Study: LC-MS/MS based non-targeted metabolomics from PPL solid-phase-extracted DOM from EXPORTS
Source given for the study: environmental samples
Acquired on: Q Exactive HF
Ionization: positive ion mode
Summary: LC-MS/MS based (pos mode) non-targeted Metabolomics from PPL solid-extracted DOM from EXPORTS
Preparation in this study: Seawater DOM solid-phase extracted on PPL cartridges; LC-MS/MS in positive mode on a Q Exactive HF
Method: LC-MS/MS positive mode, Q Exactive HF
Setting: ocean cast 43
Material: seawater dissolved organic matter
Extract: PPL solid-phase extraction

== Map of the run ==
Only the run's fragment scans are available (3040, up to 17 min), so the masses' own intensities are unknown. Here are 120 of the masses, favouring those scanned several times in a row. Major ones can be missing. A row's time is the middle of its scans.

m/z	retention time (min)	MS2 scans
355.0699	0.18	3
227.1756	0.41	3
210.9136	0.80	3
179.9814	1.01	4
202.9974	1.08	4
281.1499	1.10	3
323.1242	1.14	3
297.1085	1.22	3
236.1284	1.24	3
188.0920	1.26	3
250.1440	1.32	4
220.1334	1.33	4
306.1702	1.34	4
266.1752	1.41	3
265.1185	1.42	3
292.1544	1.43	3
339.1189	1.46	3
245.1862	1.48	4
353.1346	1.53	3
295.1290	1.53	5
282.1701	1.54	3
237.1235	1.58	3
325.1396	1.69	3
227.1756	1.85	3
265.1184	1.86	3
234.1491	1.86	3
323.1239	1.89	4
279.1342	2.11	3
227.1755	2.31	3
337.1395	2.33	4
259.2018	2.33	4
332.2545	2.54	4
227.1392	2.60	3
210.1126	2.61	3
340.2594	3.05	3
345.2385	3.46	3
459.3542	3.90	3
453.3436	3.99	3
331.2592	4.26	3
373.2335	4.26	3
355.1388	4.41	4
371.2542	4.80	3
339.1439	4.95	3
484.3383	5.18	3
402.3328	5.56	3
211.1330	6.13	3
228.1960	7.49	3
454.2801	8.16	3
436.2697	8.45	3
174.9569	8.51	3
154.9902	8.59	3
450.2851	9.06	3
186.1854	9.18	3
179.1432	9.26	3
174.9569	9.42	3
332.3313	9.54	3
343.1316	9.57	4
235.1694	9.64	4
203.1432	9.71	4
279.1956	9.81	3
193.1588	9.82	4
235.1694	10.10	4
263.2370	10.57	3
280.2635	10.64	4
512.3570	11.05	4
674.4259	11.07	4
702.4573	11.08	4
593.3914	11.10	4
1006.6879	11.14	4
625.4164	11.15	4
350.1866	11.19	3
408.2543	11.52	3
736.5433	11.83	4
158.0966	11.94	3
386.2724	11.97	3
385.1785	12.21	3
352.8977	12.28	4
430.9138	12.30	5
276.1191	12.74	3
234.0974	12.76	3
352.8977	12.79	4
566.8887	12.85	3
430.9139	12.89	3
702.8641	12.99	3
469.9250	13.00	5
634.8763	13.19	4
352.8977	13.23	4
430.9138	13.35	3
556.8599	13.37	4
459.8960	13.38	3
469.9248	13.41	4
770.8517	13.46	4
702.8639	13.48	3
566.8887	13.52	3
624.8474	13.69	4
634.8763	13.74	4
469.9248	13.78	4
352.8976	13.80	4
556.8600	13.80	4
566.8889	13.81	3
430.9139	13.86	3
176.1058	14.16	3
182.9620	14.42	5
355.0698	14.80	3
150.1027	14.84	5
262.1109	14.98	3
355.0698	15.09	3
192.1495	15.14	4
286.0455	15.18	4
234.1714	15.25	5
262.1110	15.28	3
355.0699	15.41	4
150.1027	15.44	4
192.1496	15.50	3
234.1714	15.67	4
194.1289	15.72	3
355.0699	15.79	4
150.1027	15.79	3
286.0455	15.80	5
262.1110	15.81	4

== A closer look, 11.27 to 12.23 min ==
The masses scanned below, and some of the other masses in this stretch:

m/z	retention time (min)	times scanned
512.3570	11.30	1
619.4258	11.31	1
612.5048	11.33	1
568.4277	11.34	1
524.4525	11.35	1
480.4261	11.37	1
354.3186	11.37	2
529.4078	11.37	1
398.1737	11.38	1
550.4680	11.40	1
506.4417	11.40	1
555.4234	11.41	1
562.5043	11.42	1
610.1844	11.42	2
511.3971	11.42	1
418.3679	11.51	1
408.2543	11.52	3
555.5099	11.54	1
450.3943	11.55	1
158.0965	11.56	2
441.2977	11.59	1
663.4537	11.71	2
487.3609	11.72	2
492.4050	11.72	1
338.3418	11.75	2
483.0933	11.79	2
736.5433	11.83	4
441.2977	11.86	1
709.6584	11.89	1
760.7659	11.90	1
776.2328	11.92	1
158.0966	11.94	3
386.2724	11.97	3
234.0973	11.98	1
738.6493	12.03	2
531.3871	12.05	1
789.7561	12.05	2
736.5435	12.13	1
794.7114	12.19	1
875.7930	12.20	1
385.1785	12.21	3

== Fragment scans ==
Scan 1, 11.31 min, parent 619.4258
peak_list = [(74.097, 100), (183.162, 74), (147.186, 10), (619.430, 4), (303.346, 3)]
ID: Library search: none. Tentative formulas, best first: C42H55N2O2+, score 0.62. The first would be C42H54N2O2 as [M+H]+. Small ions: 74.097 C4H12N+.

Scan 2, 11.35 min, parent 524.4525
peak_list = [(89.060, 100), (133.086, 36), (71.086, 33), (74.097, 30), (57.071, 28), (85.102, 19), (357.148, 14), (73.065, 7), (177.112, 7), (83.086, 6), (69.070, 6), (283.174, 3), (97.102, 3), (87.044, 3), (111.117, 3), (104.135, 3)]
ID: The ion is C28H62NO7+. Confidence 0.99.
Annotated peaks:
57.071: C4H9+
69.070: C5H9+
71.086: C5H11+
73.065: C4H9O+
83.086: C6H11+
85.102: C6H13+

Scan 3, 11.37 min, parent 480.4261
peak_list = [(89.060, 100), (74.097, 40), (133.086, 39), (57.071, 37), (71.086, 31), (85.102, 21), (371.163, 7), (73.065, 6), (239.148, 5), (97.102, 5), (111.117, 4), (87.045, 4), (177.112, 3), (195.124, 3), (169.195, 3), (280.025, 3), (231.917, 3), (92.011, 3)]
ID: The ion is C26H58NO6+. Confidence 0.98.
Annotated peaks:
57.071: C4H9+
71.086: C5H11+
73.065: C4H9O+
85.102: C6H13+
97.102: C7H13+
111.117: C8H15+

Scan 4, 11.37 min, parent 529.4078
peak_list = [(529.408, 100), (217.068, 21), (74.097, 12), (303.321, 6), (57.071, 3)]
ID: The ion is C28H58NaO7+. This ion alone may not settle the call.

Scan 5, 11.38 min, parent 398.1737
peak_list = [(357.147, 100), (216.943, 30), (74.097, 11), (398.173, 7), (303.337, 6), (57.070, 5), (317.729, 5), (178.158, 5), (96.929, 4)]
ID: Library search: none. No formula scored well. Small ions: 74.097 C4H12N+, 57.070 C4H9+.

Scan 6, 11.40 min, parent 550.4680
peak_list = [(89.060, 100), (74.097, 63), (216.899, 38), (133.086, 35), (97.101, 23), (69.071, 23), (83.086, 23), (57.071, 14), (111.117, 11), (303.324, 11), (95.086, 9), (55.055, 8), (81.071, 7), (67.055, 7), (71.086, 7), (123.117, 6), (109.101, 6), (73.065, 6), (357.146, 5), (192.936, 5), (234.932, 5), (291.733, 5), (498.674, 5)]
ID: The ion is C30H64NO7+. Confidence 0.95. Class: Organooxygen compounds.
Annotated peaks:
55.055: C4H7+
57.071: C4H9+
67.055: C5H7+
69.071: C5H9+
71.086: C5H11+
73.065: C4H9O+
81.071: C6H9+
83.086: C6H11+
95.086: C7H11+
97.101: C7H13+
109.101: C8H13+
111.117: C8H15+
123.117: C9H15+

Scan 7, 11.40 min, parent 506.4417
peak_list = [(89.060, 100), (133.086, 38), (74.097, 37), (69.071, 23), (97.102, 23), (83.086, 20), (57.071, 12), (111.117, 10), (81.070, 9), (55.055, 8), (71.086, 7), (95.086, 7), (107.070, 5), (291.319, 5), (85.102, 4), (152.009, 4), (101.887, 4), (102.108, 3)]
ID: The ion is C28H60NO6+. Confidence 1.00.
Annotated peaks:
55.055: C4H7+
57.071: C4H9+
69.071: C5H9+
71.086: C5H11+
81.070: C6H9+
83.086: C6H11+
85.102: C6H13+
95.086: C7H11+
97.102: C7H13+
107.070: C4H11O3+
111.117: C8H15+

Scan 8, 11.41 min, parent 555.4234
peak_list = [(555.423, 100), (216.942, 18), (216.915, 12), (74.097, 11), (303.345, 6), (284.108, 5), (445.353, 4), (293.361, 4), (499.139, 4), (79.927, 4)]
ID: The ion is C30H60NaO7+. This ion alone may not settle the call.

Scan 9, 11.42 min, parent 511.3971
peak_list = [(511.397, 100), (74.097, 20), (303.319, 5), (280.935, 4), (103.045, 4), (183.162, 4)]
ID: The ion is C28H56NaO6+. This ion alone may not settle the call.

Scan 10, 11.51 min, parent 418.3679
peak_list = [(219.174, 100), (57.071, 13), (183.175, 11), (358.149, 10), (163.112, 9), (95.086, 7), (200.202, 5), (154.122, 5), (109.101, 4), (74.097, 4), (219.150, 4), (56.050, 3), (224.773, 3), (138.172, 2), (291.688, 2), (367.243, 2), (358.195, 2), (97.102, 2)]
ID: Ion formula probably C27H48NO2+. Confidence 0.86.
Annotated peaks:
57.071: C4H9+
95.086: C7H11+
109.101: C8H13+
163.112: C11H15O+
183.175: C12H23O+
200.202: C12H26NO+
219.174: C15H23O+

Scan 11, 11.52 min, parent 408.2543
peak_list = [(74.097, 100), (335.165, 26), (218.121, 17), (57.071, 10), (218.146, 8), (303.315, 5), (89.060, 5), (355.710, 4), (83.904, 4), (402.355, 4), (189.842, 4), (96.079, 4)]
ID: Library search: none. Tentative formulas, best first: C26H34NO3+, score 0.34. Small ions: 89.060 C4H9O2+, 74.097 C4H12N+.

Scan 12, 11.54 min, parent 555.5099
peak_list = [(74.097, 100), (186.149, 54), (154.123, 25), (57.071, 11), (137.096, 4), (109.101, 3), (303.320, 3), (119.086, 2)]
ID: Ion C33H67N2O4+; neutral C33H66N2O4, RDBE 2; structure open.
Annotated peaks:
57.071: C4H9+
74.097: C4H12N+
154.123: C9H16NO+
186.149: C10H20NO2+

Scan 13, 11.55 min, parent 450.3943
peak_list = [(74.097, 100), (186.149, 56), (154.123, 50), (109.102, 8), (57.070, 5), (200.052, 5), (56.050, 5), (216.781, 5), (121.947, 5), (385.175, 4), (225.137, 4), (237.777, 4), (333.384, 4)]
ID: The ion is C28H52NO3+. Confidence 0.93.
Annotated peaks:
56.050: C3H6N+
57.070: C4H9+
74.097: C4H12N+
109.102: C8H13+
154.123: C9H16NO+
186.149: C10H20NO2+

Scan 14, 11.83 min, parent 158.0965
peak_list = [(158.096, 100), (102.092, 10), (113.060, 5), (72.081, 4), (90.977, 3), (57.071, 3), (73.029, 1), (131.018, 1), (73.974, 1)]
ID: Ion formula probably C11H12N+. Possibly formed in the source.

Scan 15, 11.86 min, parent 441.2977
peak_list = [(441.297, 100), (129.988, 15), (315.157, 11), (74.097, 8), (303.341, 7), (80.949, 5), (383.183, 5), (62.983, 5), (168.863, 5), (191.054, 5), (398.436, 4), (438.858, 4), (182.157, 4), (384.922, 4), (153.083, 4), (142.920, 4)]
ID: Ion formula probably C26H42NaO4+. A better scan would help confirm this.

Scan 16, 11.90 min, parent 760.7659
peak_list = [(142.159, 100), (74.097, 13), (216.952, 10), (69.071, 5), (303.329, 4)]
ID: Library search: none. No formula scored well. Small ions: 142.159 C9H20N+, 74.097 C4H12N+, 69.071 C5H9+.

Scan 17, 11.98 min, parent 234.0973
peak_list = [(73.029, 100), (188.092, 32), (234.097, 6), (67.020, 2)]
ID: C9H16NO6+; most likely C9H15NO6 as [M+H]+. No structure assigned. Confidence 0.85.
Annotated peaks:
73.029: C3H5O2+
188.092: C8H14NO4+ (loss of CH2O2)
234.097: precursor

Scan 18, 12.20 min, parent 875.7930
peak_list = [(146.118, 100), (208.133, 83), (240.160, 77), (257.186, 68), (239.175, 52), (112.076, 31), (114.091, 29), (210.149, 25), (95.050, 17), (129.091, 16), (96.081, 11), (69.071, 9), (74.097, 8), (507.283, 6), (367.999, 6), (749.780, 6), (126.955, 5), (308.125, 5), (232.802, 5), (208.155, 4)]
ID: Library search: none. No formula scored well. Small ions: 146.118 C7H16NO2+, 129.091 C7H13O2+, 114.091 C6H12NO+, 112.076 C6H10NO+, 96.081 C6H10N+, 95.050 C6H7O+.

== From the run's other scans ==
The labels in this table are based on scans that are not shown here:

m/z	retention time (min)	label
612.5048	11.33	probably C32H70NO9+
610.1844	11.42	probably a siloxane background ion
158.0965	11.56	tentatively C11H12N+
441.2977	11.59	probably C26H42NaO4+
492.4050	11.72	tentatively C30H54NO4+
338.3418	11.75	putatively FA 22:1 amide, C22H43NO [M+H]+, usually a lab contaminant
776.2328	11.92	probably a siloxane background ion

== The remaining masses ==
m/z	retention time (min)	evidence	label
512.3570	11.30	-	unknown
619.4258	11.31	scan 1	unknown
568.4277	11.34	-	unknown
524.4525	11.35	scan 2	C28H62NO7+
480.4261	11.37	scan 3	C26H58NO6+
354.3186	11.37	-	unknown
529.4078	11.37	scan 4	probably C28H58NaO7+
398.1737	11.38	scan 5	unknown
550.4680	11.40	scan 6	C30H64NO7+
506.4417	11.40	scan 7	C28H60NO6+
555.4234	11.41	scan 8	probably C30H60NaO7+
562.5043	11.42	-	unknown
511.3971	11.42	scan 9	probably C28H56NaO6+
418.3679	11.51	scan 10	tentatively C27H48NO2+
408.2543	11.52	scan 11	unknown
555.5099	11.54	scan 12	C33H67N2O4+
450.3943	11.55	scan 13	C28H52NO3+
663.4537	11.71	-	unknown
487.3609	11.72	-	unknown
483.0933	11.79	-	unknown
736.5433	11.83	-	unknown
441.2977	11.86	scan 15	tentatively C26H42NaO4+
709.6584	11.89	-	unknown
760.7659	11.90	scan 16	unknown
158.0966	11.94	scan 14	tentatively C11H12N+
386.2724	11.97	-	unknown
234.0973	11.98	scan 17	probably C9H15NO6 [M+H]+
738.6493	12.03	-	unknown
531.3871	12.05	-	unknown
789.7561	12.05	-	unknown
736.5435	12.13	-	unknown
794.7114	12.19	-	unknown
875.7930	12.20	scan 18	unknown
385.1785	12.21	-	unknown